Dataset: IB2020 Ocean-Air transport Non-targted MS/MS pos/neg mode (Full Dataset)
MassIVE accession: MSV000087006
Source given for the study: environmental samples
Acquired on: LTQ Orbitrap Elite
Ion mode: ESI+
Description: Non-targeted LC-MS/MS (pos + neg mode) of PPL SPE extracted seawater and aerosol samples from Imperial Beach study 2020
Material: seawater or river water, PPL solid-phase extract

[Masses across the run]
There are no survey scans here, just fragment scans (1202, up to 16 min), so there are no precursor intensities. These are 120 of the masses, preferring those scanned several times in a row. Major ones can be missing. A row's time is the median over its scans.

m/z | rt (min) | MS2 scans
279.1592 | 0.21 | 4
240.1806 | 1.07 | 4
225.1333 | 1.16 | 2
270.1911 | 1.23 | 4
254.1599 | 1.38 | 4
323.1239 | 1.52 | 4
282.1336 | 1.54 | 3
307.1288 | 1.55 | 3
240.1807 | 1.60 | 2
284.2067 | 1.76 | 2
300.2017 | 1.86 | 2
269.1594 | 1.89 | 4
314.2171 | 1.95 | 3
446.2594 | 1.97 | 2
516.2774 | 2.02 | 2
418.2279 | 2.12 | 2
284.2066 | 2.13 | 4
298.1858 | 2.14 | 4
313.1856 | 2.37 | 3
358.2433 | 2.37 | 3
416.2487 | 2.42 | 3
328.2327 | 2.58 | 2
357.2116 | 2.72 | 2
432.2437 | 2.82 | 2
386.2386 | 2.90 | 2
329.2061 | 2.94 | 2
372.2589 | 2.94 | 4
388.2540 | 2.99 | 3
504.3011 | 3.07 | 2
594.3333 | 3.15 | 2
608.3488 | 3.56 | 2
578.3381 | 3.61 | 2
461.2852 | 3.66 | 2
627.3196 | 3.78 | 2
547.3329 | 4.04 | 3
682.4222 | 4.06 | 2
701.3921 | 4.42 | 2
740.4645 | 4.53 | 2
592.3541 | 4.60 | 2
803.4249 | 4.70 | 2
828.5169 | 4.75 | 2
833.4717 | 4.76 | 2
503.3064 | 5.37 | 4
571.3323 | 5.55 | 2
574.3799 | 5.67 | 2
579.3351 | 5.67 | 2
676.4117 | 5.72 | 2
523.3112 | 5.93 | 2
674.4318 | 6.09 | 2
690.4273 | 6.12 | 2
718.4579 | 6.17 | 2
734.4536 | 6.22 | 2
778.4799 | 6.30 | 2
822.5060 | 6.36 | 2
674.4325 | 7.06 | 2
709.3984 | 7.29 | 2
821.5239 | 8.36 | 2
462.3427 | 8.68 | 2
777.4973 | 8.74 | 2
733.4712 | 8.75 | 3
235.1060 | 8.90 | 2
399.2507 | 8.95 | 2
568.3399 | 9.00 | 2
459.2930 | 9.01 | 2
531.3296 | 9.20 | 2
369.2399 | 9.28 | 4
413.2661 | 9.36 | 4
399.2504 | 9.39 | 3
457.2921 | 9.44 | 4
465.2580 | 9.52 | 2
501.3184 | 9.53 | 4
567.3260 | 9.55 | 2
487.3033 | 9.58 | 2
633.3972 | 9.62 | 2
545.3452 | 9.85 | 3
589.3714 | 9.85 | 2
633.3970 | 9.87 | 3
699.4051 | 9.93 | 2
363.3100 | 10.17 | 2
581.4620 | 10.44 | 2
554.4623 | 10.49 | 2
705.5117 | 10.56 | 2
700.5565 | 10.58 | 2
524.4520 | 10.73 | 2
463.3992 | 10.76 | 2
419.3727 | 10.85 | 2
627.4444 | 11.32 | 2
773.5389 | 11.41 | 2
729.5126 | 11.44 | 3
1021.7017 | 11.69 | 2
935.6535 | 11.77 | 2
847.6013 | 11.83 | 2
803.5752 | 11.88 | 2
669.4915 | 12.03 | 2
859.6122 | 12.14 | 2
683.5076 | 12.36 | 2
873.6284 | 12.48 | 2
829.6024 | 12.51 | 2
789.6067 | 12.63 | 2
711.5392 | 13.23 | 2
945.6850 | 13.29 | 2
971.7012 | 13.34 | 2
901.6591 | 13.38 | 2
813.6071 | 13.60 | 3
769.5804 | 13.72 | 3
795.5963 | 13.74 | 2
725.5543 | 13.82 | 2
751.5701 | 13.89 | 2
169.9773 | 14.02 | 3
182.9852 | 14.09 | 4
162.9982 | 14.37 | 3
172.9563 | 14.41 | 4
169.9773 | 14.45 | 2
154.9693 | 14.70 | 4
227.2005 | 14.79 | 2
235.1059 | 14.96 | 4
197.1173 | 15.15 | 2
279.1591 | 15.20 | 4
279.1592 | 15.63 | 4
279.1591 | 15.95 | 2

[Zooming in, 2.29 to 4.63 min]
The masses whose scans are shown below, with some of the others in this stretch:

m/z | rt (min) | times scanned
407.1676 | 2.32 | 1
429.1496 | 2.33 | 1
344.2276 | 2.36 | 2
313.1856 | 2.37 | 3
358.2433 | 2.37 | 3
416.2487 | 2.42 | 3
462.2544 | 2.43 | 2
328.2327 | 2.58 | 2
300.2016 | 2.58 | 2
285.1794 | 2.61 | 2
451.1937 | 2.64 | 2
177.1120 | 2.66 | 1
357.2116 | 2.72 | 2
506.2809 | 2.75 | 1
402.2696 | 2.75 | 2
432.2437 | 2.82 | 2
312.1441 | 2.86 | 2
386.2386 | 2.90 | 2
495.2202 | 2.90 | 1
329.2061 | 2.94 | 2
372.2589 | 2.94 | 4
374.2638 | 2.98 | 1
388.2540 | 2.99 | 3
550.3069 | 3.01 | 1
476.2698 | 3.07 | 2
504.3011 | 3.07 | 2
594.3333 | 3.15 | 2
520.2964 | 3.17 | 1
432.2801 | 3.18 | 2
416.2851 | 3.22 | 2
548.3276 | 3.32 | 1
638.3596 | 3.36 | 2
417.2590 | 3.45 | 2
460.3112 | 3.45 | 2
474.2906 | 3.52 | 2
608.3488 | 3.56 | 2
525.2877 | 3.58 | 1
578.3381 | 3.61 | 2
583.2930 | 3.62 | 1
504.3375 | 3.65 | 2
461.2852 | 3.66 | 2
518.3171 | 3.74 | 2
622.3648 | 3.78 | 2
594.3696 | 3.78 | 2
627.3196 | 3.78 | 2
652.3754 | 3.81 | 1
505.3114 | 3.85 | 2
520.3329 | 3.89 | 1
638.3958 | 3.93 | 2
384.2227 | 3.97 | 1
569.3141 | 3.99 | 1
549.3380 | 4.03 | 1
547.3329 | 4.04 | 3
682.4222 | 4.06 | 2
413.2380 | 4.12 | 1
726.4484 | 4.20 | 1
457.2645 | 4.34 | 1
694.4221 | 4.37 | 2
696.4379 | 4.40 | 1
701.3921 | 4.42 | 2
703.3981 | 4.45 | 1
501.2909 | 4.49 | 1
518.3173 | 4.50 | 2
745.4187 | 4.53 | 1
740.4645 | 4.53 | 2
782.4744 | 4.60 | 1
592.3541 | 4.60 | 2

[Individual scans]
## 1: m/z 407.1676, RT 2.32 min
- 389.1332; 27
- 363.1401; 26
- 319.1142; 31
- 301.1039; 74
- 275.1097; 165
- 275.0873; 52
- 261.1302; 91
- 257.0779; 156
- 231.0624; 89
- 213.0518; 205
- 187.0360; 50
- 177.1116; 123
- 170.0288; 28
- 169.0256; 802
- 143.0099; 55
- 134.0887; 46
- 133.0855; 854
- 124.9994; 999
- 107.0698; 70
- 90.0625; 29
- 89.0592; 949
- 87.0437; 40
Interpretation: C14H32O11P+; most likely C14H31O11P as [M+H]+. No structure assigned.
Chance of each structure for C14H31O11P [M+H]+: O=P(O)(O)OCCOCCOCCOCCOCCOCCOCCO (in silico): 0.20; something else: 0.80
Peak assignments: m/z 301.1039 C10H22O8P+; m/z 275.0873 C8H20O8P+; m/z 257.0779 C8H18O7P+; m/z 231.0624 C6H16O7P+; m/z 213.0518 C6H14O6P+; m/z 187.0360 C4H12O6P+; m/z 177.1116 C8H17O4+; m/z 169.0256 C4H10O5P+; m/z 143.0099 C2H8O5P+; m/z 124.9994 C2H6O4P+; m/z 107.0698 C4H11O3+; m/z 89.0592 C4H9O2+

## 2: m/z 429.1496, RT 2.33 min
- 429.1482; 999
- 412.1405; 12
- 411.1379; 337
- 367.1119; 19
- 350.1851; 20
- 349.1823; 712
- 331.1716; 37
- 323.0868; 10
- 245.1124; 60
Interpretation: Comes out with scan 1, and the two masses fit one molecule, C14H31O11P, as [M+H]+ there and [M+Na]+ here. The ion is then C14H31NaO11P+.
Chance of each structure for C14H31O11P [M+Na]+: O=P(O)(O)OCCOCCOCCOCCOCCOCCOCCO (in silico): 0.23; something else: 0.77
Peak assignments: m/z 429.1482 C14H31NaO11P+ precursor; m/z 411.1379 C14H29NaO10P+ (loss of H2O); m/z 349.1823 C14H30NaO8+ (loss of HPO3); m/z 331.1716 C14H28NaO7+ (loss of H3PO4)

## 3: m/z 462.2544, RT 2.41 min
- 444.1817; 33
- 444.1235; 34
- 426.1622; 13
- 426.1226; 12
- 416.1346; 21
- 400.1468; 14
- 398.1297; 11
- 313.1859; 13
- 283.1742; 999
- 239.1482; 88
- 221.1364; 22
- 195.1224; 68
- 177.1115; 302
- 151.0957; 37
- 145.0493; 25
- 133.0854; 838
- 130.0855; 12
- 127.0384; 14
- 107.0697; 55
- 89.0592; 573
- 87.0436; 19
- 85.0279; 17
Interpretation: C18H40NO12+; most likely C18H36O12 as [M+NH4]+. No structure assigned. Class: Organooxygen compounds.
Chance of each structure for C18H36O12 [M+NH4]+: OCCOCCOCCOCCOCCOCCOC1OC(CO)C(O)C(O)C1O (in silico): 0.20; something else: 0.80
Peak assignments: m/z 283.1742 C12H27O7+; m/z 239.1482 C10H23O6+; m/z 195.1224 C8H19O5+; m/z 177.1115 C8H17O4+; m/z 107.0697 C4H11O3+; m/z 89.0592 C4H9O2+

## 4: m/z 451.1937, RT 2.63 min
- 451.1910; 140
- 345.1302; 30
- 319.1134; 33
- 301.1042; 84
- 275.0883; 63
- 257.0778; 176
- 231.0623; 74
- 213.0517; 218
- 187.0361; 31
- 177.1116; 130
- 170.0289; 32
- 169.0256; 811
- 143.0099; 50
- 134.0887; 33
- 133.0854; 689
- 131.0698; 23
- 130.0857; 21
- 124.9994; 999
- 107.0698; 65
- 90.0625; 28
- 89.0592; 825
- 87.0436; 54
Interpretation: C16H36O12P+; most likely C16H35O12P as [M+H]+. No structure assigned. Class: Organic phosphoric acids and derivatives.
Chance of each structure for C16H35O12P [M+H]+: O=P(O)(O)OCCOCCOCCOCCOCCOCCOCCOCCO (in silico): 0.10; O=P(O)(OCCOCCOCCOCCO)OCCOCCOCCOCCO (in silico): 0.06; something else: 0.84
Peak assignments: m/z 451.1910 C16H36O12P+ precursor; m/z 301.1042 C10H22O8P+; m/z 275.0883 C8H20O8P+; m/z 257.0778 C8H18O7P+; m/z 231.0623 C6H16O7P+; m/z 213.0517 C6H14O6P+; m/z 177.1116 C8H17O4+; m/z 169.0256 C4H10O5P+; m/z 143.0099 C2H8O5P+; m/z 124.9994 C2H6O4P+; m/z 107.0698 C4H11O3+; m/z 89.0592 C4H9O2+; m/z 87.0436 C4H7O2+

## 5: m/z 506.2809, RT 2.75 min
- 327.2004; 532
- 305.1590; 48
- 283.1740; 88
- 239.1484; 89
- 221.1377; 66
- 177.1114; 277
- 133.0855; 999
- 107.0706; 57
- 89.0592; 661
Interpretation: C20H44NO13+; most likely C20H40O13 as [M+NH4]+. No structure assigned.
Chance of each structure for C20H40O13 [M+NH4]+: OCCOCCOCCOCCOCCOCCOCCOC1OC(CO)C(O)C(O)C1O (in silico): 0.20; something else: 0.80
Peak assignments: m/z 327.2004 C14H31O8+; m/z 283.1740 C12H27O7+; m/z 239.1484 C10H23O6+; m/z 221.1377 C10H21O5+; m/z 177.1114 C8H17O4+; m/z 107.0706 C4H11O3+; m/z 89.0592 C4H9O2+

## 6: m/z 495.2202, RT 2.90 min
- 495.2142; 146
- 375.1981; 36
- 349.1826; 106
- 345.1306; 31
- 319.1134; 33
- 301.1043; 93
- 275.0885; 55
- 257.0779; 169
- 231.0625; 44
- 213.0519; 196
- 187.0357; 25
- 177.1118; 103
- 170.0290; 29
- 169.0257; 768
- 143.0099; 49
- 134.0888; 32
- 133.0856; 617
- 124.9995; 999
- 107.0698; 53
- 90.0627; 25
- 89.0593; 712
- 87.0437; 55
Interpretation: C18H40O13P+; most likely C18H39O13P as [M+H]+. No structure assigned.
Chance of each structure for C18H39O13P [M+H]+: O=P(O)(O)OCCOCCOCCOCCOCCOCCOCCOCCOCCO (in silico): 0.19; tris[2-[2-(2-hydroxyethoxy)ethoxy]ethyl] phosphate, O=P(OCCOCCOCCO)(OCCOCCOCCO)OCCOCCOCCO: 0.05; something else: 0.76
Peak assignments: m/z 495.2142 C18H40O13P+ precursor; m/z 349.1826 C16H29O8+; m/z 301.1043 C10H22O8P+; m/z 275.0885 C8H20O8P+; m/z 257.0779 C8H18O7P+; m/z 231.0625 C6H16O7P+; m/z 213.0519 C6H14O6P+; m/z 177.1118 C8H17O4+; m/z 169.0257 C4H10O5P+; m/z 143.0099 C2H8O5P+; m/z 124.9995 C2H6O4P+; m/z 107.0698 C4H11O3+; m/z 89.0593 C4H9O2+; m/z 87.0437 C4H7O2+

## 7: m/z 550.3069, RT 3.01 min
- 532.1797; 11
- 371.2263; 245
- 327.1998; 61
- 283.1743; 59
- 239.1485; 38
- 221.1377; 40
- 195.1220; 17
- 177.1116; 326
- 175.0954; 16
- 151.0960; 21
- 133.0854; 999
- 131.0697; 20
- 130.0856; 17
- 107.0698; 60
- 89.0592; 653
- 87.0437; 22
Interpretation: C22H48NO14+; most likely C22H44O14 as [M+NH4]+. No structure assigned. Class: Organooxygen compounds.
Chance of each structure for C22H44O14 [M+NH4]+: OCCOCCOCCOCCOCCOCCOCCOCCOC1OC(CO)C(O)C(O)C1O (in silico): 0.20; something else: 0.80
Peak assignments: m/z 371.2263 C16H35O9+; m/z 327.1998 C14H31O8+; m/z 283.1743 C12H27O7+; m/z 221.1377 C10H21O5+; m/z 177.1116 C8H17O4+; m/z 107.0698 C4H11O3+; m/z 89.0592 C4H9O2+

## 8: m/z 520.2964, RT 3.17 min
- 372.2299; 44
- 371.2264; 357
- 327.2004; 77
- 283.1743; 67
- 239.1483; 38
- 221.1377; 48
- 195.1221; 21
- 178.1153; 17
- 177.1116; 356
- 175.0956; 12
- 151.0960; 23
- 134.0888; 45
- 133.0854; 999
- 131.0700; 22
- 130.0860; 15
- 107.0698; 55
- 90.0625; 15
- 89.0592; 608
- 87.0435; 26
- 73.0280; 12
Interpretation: C21H46NO13+; most likely C21H42O13 as [M+NH4]+. No structure assigned. Class: Organooxygen compounds.
Chance of each structure for C21H42O13 [M+NH4]+: OCCOCCOCCOCCOCCOCCOCCOCCOC1OCC(O)C(O)C1O (in silico): 0.10; OCCOCCOCCOCCOCCOCCOCCOCCOC1OC(CO)C(O)C1O (in silico): 0.05; something else: 0.85
Peak assignments: m/z 371.2264 C16H35O9+; m/z 327.2004 C14H31O8+; m/z 283.1743 C12H27O7+; m/z 221.1377 C10H21O5+; m/z 177.1116 C8H17O4+; m/z 107.0698 C4H11O3+; m/z 89.0592 C4H9O2+

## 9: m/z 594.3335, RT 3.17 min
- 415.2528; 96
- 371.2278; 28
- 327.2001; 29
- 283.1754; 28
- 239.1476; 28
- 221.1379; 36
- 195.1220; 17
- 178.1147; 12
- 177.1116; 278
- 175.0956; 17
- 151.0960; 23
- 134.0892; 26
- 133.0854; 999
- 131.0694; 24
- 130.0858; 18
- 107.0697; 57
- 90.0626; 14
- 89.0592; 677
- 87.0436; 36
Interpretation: C24H52NO15+; most likely C24H48O15 as [M+NH4]+. No structure assigned.
Chance of each structure for C24H48O15 [M+NH4]+: OCCOCCOCCOCCOCCOCCOCCOCCOCCOC1OC(CO)C(O)C(O)C1O (in silico): 0.21; something else: 0.79
Peak assignments: m/z 415.2528 C18H39O10+; m/z 177.1116 C8H17O4+; m/z 107.0697 C4H11O3+; m/z 89.0592 C4H9O2+

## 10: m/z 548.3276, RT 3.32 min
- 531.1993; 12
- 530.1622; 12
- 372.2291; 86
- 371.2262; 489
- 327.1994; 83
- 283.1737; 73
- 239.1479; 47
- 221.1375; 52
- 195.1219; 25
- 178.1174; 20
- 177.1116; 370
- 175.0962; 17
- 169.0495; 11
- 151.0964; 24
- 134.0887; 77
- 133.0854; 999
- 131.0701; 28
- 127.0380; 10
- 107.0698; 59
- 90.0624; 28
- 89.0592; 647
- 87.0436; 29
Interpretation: C23H50NO13+; most likely C23H46O13 as [M+NH4]+. No structure assigned. Class: Carboxylic acids and derivatives.
Chance of each structure for C23H46O13 [M+NH4]+: O=C(O)CCOCCOCCOCCOCCOCCOCCOCCOCCOCCOCCO: 0.20; COC(=O)COCCOCCOCCOCCOCCOCCOCCOCCOCCOCCO: 0.12; O=COCCOCCOCCOCCOCCOCCOCCOCCOCCOCCOCCO (in silico): 0.11; something else: 0.57
Peak assignments: m/z 371.2262 C16H35O9+; m/z 327.1994 C14H31O8+; m/z 283.1737 C12H27O7+; m/z 239.1479 C10H23O6+; m/z 221.1375 C10H21O5+; m/z 177.1116 C8H17O4+; m/z 107.0698 C4H11O3+; m/z 89.0592 C4H9O2+

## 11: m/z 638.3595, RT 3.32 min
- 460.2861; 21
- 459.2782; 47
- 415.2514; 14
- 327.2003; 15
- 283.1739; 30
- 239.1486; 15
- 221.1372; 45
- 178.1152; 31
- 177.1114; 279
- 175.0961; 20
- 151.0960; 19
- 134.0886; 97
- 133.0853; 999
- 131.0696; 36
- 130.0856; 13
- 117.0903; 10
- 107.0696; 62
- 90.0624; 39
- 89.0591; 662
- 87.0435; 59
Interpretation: C26H56NO16+; most likely C26H52O16 as [M+NH4]+. No structure assigned. Class: Organooxygen compounds.
Chance of each structure for C26H52O16 [M+NH4]+: OCCOCCOCCOCCOCCOCCOCCOCCOCCOCCOC1OC(CO)C(O)C(O)C1O (in silico): 0.18; OCCOCCOCCOCCOCCOCCOCCOCCOCCOCCOCC1OC(O)C(O)C(O)C1O: 0.04; something else: 0.78
Peak assignments: m/z 459.2782 C20H43O11+; m/z 221.1372 C10H21O5+; m/z 177.1114 C8H17O4+; m/z 107.0696 C4H11O3+; m/z 89.0591 C4H9O2+; m/z 87.0435 C4H7O2+

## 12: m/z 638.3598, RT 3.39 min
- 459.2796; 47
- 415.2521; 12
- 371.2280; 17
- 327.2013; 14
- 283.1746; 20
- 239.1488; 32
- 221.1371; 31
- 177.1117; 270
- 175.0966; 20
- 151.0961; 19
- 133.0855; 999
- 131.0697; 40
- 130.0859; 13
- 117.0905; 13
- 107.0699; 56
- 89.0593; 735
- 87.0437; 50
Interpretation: C26H56NO16+; most likely C26H52O16 as [M+NH4]+. No structure assigned.
Chance of each structure for C26H52O16 [M+NH4]+: OCCOCCOCCOCCOCCOCCOCCOCCOCCOCCOC1OC(CO)C(O)C(O)C1O (in silico): 0.18; OCCOCCOCCOCCOCCOCCOCCOCCOCCOCCOCC1OC(O)C(O)C(O)C1O: 0.04; something else: 0.78
Peak assignments: m/z 459.2796 C20H43O11+; m/z 177.1117 C8H17O4+; m/z 131.0697 C6H11O3+; m/z 107.0699 C4H11O3+; m/z 89.0593 C4H9O2+; m/z 87.0437 C4H7O2+

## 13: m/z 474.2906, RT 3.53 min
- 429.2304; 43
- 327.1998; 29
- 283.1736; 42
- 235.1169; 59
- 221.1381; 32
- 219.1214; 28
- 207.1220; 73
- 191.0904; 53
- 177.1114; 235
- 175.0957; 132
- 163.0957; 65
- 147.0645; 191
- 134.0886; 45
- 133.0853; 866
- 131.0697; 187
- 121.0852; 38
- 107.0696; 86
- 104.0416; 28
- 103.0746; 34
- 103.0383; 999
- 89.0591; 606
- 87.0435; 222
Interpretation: C20H44NO11+; most likely C20H40O11 as [M+NH4]+. No structure assigned.
Chance of each structure for C20H40O11 [M+NH4]+: CCOC(=O)COCCOCCOCCOCCOCCOCCOCCOCCO (in silico): 0.19; something else: 0.81
Peak assignments: m/z 429.2304 C18H37O11+ (loss of C2H7N); m/z 283.1736 C12H27O7+; m/z 235.1169 C10H19O6+; m/z 207.1220 C9H19O5+; m/z 191.0904 C8H15O5+; m/z 177.1114 C8H17O4+; m/z 175.0957 C8H15O4+; m/z 163.0957 C7H15O4+; m/z 147.0645 C6H11O4+; m/z 131.0697 C6H11O3+; m/z 107.0696 C4H11O3+; m/z 103.0383 C4H7O3+; m/z 89.0591 C4H9O2+; m/z 87.0435 C4H7O2+

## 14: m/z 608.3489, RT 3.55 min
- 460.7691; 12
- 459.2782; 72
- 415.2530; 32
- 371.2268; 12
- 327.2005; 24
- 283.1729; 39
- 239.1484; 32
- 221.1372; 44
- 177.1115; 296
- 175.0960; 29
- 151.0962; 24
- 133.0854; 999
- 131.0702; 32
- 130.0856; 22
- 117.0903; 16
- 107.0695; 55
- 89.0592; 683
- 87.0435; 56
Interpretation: C25H54NO15+; most likely C25H50O15 as [M+NH4]+. No structure assigned. Class: Organooxygen compounds.
Chance of each structure for C25H50O15 [M+NH4]+: OCCOCCOCCOCCOCCOCCOCCOCCOCCOCCOC1OCC(O)C(O)C1O (in silico): 0.13; OCCOCCOCCOCCOCCOCCOCCOCCOCCOCCOC1OC(CO)C(O)C1O (in silico): 0.06; O=C(O)OCCOCCOCCOCCOCCOCCOCCOCCOCCOCCOCCOCCO: 0.04; something else: 0.77
Peak assignments: m/z 459.2782 C20H43O11+; m/z 221.1372 C10H21O5+; m/z 177.1115 C8H17O4+; m/z 107.0695 C4H11O3+; m/z 89.0592 C4H9O2+; m/z 87.0435 C4H7O2+

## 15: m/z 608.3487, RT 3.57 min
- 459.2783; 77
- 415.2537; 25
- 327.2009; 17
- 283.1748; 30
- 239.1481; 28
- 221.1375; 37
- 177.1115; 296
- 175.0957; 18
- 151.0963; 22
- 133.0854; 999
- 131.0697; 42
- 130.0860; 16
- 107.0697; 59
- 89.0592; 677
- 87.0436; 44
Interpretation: C25H54NO15+; most likely C25H50O15 as [M+NH4]+. No structure assigned.
Chance of each structure for C25H50O15 [M+NH4]+: OCCOCCOCCOCCOCCOCCOCCOCCOCCOCCOC1OCC(O)C(O)C1O (in silico): 0.13; OCCOCCOCCOCCOCCOCCOCCOCCOCCOCCOC1OC(CO)C(O)C1O (in silico): 0.06; O=C(O)OCCOCCOCCOCCOCCOCCOCCOCCOCCOCCOCCOCCO: 0.04; something else: 0.77
Peak assignments: m/z 459.2783 C20H43O11+; m/z 177.1115 C8H17O4+; m/z 131.0697 C6H11O3+; m/z 107.0697 C4H11O3+; m/z 89.0592 C4H9O2+; m/z 87.0436 C4H7O2+

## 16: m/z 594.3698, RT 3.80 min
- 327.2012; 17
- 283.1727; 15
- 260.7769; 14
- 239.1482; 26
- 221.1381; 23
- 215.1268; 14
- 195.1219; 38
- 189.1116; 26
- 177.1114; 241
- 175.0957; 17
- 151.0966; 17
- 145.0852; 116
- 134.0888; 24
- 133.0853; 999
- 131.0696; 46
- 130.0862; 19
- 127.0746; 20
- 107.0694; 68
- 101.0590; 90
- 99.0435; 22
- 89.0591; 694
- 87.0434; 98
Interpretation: C25H56NO14+; most likely C25H52O14 as [M+NH4]+. No structure assigned.
Chance of each structure for C25H52O14 [M+NH4]+: OCCOCCOCCOCCOCCOCCOCC(O)COCCOCCOCCOCCOCCO (in silico): 0.07; OCCOCCOCCOCCOCCOCCOCCOCCOCCOCCOCCOCC(O)CO (in silico): 0.05; COC(O)COCCOCCOCCOCCOCCOCCOCCOCCOCCOCCOCCO: 0.04; OCCOCCOCCOCCOCCOCCOCCOCC(O)COCCOCCOCCOCCO (in silico): 0.03; something else: 0.81
Peak assignments: m/z 177.1114 C8H17O4+; m/z 145.0852 C7H13O3+; m/z 131.0696 C6H11O3+; m/z 107.0694 C4H11O3+; m/z 101.0590 C5H9O2+; m/z 89.0591 C4H9O2+; m/z 87.0434 C4H7O2+

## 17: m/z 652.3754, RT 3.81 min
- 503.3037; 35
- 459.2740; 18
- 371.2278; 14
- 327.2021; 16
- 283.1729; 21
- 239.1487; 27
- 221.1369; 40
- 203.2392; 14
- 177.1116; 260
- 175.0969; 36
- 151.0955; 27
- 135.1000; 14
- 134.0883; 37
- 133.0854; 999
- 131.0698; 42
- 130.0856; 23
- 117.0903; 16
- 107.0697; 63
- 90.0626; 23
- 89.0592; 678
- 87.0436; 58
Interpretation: C27H58NO16+; most likely C27H54O16 as [M+NH4]+. No structure assigned.
Chance of each structure for C27H54O16 [M+NH4]+: OCCOCCOCCOCCOCCOCCOCCOCCOCCOCCOCCOC1OCC(O)C(O)C1O (in silico): 0.13; OCCOCCOCCOCCOCCOCCOCCOCCOCCOCCOCCOC1OC(CO)C(O)C1O (in silico): 0.03; COC(=O)C(O)C(O)COCCOCCOCCOCCOCCOCCOCCOCCOCCOCCOCCO (in silico): 0.03; something else: 0.81
Peak assignments: m/z 177.1116 C8H17O4+; m/z 131.0698 C6H11O3+; m/z 107.0697 C4H11O3+; m/z 89.0592 C4H9O2+; m/z 87.0436 C4H7O2+

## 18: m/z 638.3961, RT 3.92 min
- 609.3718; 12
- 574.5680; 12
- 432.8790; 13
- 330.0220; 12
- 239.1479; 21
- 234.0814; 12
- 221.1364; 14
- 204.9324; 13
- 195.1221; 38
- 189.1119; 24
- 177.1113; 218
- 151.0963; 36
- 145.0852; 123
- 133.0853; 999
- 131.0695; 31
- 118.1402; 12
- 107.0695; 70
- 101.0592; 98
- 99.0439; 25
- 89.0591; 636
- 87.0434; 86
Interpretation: C27H60NO15+; most likely C27H56O15 as [M+NH4]+. No structure assigned.
Chance of each structure for C27H56O15 [M+NH4]+: OCCOCCOCCOCCOCCOCCOCCOCCOCCOCCOCCOCOCCOCCO: 0.11; OCCOCCOCCOCCOCCOCCOCC(O)COCCOCCOCCOCCOCCOCCO (in silico): 0.10; something else: 0.79
Peak assignments: m/z 177.1113 C8H17O4+; m/z 145.0852 C7H13O3+; m/z 107.0695 C4H11O3+; m/z 101.0592 C5H9O2+; m/z 89.0591 C4H9O2+; m/z 87.0434 C4H7O2+

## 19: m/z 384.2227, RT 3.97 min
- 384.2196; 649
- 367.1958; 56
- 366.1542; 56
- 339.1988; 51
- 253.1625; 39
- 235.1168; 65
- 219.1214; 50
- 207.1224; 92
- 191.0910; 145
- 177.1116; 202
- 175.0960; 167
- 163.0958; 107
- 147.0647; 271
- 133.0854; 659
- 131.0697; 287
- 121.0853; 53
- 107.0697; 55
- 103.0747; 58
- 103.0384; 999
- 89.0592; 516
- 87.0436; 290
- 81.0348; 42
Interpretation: C16H34NO9+; most likely C16H30O9 as [M+NH4]+. No structure assigned.
Chance of each structure for C16H30O9 [M+NH4]+: O=C1COCCOCCOCCOCCOCCOCCOCCO1 (in silico): 0.19; something else: 0.81
Peak assignments: m/z 384.2196 C16H34NO9+ precursor; m/z 367.1958 C16H31O9+ (loss of NH3); m/z 339.1988 C15H31O8+ (loss of CH3NO); m/z 235.1168 C10H19O6+; m/z 219.1214 C10H19O5+; m/z 207.1224 C9H19O5+; m/z 191.0910 C8H15O5+; m/z 177.1116 C8H17O4+; m/z 175.0960 C8H15O4+; m/z 163.0958 C7H15O4+; m/z 147.0647 C6H11O4+; m/z 131.0697 C6H11O3+; m/z 121.0853 C5H13O3+; m/z 107.0697 C4H11O3+; m/z 103.0747 C5H11O2+; m/z 103.0384 C4H7O3+; m/z 89.0592 C4H9O2+; m/z 87.0436 C4H7O2+

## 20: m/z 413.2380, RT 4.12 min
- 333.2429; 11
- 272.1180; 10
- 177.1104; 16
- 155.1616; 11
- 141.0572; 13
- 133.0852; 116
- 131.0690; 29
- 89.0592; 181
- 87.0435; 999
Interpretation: C18H37O10+; most likely C18H36O10 as [M+H]+. No structure assigned.
Chance of each structure for C18H36O10 [M+H]+: CC(=O)OCCOCCOCCOCCOCCOCCOCCOCCO (in silico): 0.15; OCCOCCOCCOC=COCCOCCOCCOCCOCCO: 0.08; COC(=O)CCOCCOCCOCCOCCOCCOCCOCCO: 0.07; something else: 0.70
Peak assignments: m/z 89.0592 C4H9O2+; m/z 87.0435 C4H7O2+

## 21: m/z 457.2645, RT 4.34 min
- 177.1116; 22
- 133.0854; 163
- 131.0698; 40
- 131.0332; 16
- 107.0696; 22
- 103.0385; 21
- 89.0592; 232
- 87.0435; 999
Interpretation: Composition C20H41O11+; not identified further.
Peak assignments: m/z 89.0592 C4H9O2+; m/z 87.0435 C4H7O2+

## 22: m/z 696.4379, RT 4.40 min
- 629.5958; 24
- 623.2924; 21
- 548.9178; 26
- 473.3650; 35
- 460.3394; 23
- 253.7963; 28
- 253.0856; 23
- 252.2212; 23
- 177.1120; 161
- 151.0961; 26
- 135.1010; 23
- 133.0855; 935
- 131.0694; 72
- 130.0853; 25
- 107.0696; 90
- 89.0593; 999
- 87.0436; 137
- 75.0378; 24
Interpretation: [M+NH4]+ of C30H62O16, probably HO-PEG15-OH, OCCOCCOCCOCCOCCOCCOCCOCCOCCOCCOCCOCCOCCOCCOCCO.
Chance of each structure for C30H62O16 [M+NH4]+: HO-PEG15-OH, OCCOCCOCCOCCOCCOCCOCCOCCOCCOCCOCCOCCOCCOCCOCCO: 0.88; something else: 0.12
Peak assignments: m/z 177.1120 C8H17O4+ (*CCOCCOCCOCCO); m/z 131.0694 C6H11O3+; m/z 107.0696 C4H11O3+ (*OCCOCCO); m/z 89.0593 C4H9O2+ (*CCOCCO); m/z 87.0436 C4H7O2+

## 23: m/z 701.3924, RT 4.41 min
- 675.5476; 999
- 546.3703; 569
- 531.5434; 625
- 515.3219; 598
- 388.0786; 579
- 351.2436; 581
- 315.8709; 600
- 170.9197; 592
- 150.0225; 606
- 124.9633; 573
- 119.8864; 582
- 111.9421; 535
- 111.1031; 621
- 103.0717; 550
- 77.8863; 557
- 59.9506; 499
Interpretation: Appears at about the same time as scan 22, and the two masses fit one molecule, C30H62O16, as [M+NH4]+ there and [M+Na]+ here. That would make the ion C30H62NaO16+.

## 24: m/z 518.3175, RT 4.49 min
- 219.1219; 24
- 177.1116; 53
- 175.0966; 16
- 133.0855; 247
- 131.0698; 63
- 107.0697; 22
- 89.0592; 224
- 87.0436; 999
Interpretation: C22H48NO12+; most likely C22H44O12 as [M+NH4]+. No structure assigned.
Chance of each structure for C22H44O12 [M+NH4]+: CC(=O)OCCOCCOCCOCCOCCOCCOCCOCCOCCOCCO (in silico): 0.21; COC(=O)CCOCCOCCOCCOCCOCCOCCOCCOCCOCCO: 0.03; something else: 0.76
Peak assignments: m/z 177.1116 C8H17O4+; m/z 131.0698 C6H11O3+; m/z 89.0592 C4H9O2+; m/z 87.0436 C4H7O2+

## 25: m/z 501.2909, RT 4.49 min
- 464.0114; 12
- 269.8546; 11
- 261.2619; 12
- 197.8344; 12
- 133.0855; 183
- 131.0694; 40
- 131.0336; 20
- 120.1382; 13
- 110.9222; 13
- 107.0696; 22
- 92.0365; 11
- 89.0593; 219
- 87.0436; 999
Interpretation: Appears at about the same time as scan 24, and the two masses fit one molecule, C22H44O12, as [M+NH4]+ there and [M+H]+ here. So this ion is probably C22H45O12+.
Peak assignments: m/z 89.0593 C4H9O2+; m/z 87.0436 C4H7O2+

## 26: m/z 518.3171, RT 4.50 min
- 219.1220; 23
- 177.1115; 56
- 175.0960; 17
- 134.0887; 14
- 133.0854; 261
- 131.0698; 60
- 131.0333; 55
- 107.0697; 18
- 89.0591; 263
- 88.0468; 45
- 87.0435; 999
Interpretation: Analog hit: undecaethylene glycol | OCCOCCOCCOCCOCCOCCOCCOCCOCCOCCOCCO | [M+NH4]+ | delta -2.0157 | -H2. Likely C22H44O12, observed as [M+NH4]+. Reads as two fewer hydrogens (one more ring or double bond). The link is tentative.
Peak assignments: m/z 219.1220 C10H19O5+; m/z 177.1115 C8H17O4+; m/z 175.0960 C8H15O4+; m/z 131.0698 C6H11O3+; m/z 89.0591 C4H9O2+; m/z 87.0435 C4H7O2+

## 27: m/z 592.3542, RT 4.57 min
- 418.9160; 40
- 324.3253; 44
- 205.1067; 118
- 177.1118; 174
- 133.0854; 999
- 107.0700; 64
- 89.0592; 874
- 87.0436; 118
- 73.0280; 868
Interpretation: C25H54NO14+; most likely C25H50O14 as [M+NH4]+. No structure assigned. Class: Carboxylic acids and derivatives.
Chance of each structure for C25H50O14 [M+NH4]+: O=COCCOCCOCCOCCOCCOCCOCCOCCOCCOCCOCCOCCO (in silico): 0.19; COC(=O)COCCOCCOCCOCCOCCOCCOCCOCCOCCOCCOCCO: 0.05; O=C(O)CCOCCOCCOCCOCCOCCOCCOCCOCCOCCOCCOCCO: 0.04; something else: 0.72
Peak assignments: m/z 324.3253 C21H42NO+; m/z 205.1067 C9H17O5+; m/z 177.1118 C8H17O4+; m/z 107.0700 C4H11O3+; m/z 89.0592 C4H9O2+; m/z 87.0436 C4H7O2+; m/z 73.0280 C3H5O2+

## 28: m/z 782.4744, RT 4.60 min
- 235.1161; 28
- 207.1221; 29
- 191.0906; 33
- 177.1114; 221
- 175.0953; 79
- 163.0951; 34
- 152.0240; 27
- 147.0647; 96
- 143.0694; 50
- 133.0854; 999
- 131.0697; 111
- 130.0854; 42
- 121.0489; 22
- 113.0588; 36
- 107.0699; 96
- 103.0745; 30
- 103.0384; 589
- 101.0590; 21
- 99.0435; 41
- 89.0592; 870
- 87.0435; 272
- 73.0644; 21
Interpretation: C34H72NO18+; most likely C34H68O18 as [M+NH4]+. No structure assigned.
Peak assignments: m/z 177.1114 C8H17O4+; m/z 175.0953 C8H15O4+; m/z 147.0647 C6H11O4+; m/z 143.0694 C7H11O3+; m/z 131.0697 C6H11O3+; m/z 107.0699 C4H11O3+; m/z 103.0384 C4H7O3+; m/z 99.0435 C5H7O2+; m/z 89.0592 C4H9O2+; m/z 87.0435 C4H7O2+

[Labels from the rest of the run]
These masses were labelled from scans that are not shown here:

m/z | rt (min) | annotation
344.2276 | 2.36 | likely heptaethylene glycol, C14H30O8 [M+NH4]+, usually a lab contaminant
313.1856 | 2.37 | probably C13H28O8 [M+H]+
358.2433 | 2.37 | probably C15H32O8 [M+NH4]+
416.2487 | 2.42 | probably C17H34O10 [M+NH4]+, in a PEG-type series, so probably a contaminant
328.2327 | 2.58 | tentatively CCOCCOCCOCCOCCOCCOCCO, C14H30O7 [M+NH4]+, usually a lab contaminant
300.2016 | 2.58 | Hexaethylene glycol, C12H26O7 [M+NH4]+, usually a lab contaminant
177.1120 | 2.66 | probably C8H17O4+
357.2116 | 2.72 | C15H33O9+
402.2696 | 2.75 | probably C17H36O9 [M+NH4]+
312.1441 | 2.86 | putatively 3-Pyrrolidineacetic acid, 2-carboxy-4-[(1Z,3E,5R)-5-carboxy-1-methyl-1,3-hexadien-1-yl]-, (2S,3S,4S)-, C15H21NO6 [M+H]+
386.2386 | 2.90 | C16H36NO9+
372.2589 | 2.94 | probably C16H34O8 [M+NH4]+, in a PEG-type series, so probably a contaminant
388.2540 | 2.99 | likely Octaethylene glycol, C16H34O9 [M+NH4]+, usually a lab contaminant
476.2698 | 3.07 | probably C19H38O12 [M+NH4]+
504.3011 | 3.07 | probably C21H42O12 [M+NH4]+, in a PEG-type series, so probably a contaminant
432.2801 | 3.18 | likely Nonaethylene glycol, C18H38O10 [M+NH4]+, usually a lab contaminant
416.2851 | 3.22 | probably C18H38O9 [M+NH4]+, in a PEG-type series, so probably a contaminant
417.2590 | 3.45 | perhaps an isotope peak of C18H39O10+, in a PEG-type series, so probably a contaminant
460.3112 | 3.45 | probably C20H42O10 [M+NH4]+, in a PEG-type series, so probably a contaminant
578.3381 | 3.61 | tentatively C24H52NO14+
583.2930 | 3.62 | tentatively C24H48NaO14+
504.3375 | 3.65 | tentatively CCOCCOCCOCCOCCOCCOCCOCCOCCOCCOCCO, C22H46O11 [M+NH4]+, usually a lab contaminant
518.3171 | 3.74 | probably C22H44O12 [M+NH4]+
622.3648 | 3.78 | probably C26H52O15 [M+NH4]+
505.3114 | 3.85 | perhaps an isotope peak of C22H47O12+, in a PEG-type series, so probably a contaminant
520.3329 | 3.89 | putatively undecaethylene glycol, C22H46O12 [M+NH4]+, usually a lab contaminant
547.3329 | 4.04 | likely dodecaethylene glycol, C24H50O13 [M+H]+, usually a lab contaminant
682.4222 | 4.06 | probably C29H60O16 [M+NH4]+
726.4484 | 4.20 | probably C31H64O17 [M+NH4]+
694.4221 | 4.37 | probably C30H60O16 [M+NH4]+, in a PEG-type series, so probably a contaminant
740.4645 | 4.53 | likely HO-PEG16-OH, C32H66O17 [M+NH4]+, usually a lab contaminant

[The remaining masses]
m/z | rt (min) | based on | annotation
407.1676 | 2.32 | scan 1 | probably C14H31O11P [M+H]+
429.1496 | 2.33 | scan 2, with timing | probably [M+Na]+ of the molecule that gives 407.1676 (C14H31O11P)
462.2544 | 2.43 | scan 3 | probably C18H36O12 [M+NH4]+, in a PEG-type series, so probably a contaminant
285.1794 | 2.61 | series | likely a PEG-type polymer or detergent, one of a series 44.026 Da apart in neutral mass
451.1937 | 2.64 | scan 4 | probably C16H35O12P [M+H]+
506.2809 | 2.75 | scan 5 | probably C20H40O13 [M+NH4]+, in a PEG-type series, so probably a contaminant
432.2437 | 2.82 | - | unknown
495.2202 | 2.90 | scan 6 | probably C18H39O13P [M+H]+
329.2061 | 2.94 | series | likely a PEG-type polymer or detergent, one of a series 44.026 Da apart in neutral mass
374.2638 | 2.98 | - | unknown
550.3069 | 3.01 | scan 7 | probably C22H44O14 [M+NH4]+, in a PEG-type series, so probably a contaminant
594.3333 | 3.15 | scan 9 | probably C24H48O15 [M+NH4]+, in a PEG-type series, so probably a contaminant
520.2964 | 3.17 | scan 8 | probably C21H42O13 [M+NH4]+
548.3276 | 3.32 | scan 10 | probably C23H46O13 [M+NH4]+, in a PEG-type series, so probably a contaminant
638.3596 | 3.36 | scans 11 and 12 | probably C26H52O16 [M+NH4]+, in a PEG-type series, so probably a contaminant
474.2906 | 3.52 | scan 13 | probably C20H40O11 [M+NH4]+
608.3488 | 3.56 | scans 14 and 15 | probably C25H50O15 [M+NH4]+
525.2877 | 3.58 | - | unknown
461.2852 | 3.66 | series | likely a PEG-type polymer or detergent, one of a series 44.026 Da apart in neutral mass
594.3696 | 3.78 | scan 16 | probably C25H52O14 [M+NH4]+
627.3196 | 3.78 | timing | probably [M+Na]+ of the molecule that gives 622.3648 (C26H52O15)
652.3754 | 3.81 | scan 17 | probably C27H54O16 [M+NH4]+
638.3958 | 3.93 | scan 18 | probably C27H56O15 [M+NH4]+
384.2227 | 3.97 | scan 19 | probably C16H30O9 [M+NH4]+
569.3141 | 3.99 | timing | probably [M+Na]+ of the molecule that gives 547.3329 (likely dodecaethylene glycol), usually a lab contaminant
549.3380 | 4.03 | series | likely a PEG-type polymer or detergent, one of a series 44.026 Da apart in neutral mass
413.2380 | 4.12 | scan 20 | probably C18H36O10 [M+H]+
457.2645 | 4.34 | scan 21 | C20H41O11+
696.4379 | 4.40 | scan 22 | likely HO-PEG15-OH, C30H62O16 [M+NH4]+, usually a lab contaminant
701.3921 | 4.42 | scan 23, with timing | probably [M+Na]+ of the molecule that gives 696.4379 (likely HO-PEG15-OH), usually a lab contaminant
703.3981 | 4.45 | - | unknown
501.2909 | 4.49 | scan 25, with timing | probably [M+H]+ of the molecule that gives 518.3173 (C22H44O12)
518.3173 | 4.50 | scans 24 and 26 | probably C22H44O12 [M+NH4]+
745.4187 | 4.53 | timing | probably [M+Na]+ of the molecule that gives 740.4645 (likely HO-PEG16-OH), usually a lab contaminant
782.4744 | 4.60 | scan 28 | probably C34H68O18 [M+NH4]+, in a PEG-type series, so probably a contaminant
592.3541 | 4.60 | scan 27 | probably C25H50O14 [M+NH4]+

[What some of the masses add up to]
- At 2.32 min, 2 masses probably come from one molecule, C14H31O11P: 407.1676 [M+H]+ and 429.1496 [M+Na]+.
- At 3.78 min, 2 masses probably come from one molecule, C26H52O15: 622.3648 [M+NH4]+ and 627.3196 [M+Na]+.
- At 4.04 min, 2 masses probably come from one molecule, likely dodecaethylene glycol (C24H50O13), usually a lab contaminant: 547.3329 [M+H]+ and 569.3141 [M+Na]+.
- At 4.40 min, 2 masses probably come from one molecule, likely HO-PEG15-OH (C30H62O16), usually a lab contaminant: 696.4379 [M+NH4]+ and 701.3921 [M+Na]+.
- At 4.50 min, 2 masses probably come from one molecule, C22H44O12: 518.3173 [M+NH4]+ and 501.2909 [M+H]+.
- At 4.53 min, 2 masses probably come from one molecule, likely HO-PEG16-OH (C32H66O17), usually a lab contaminant: 740.4645 [M+NH4]+ and 745.4187 [M+Na]+.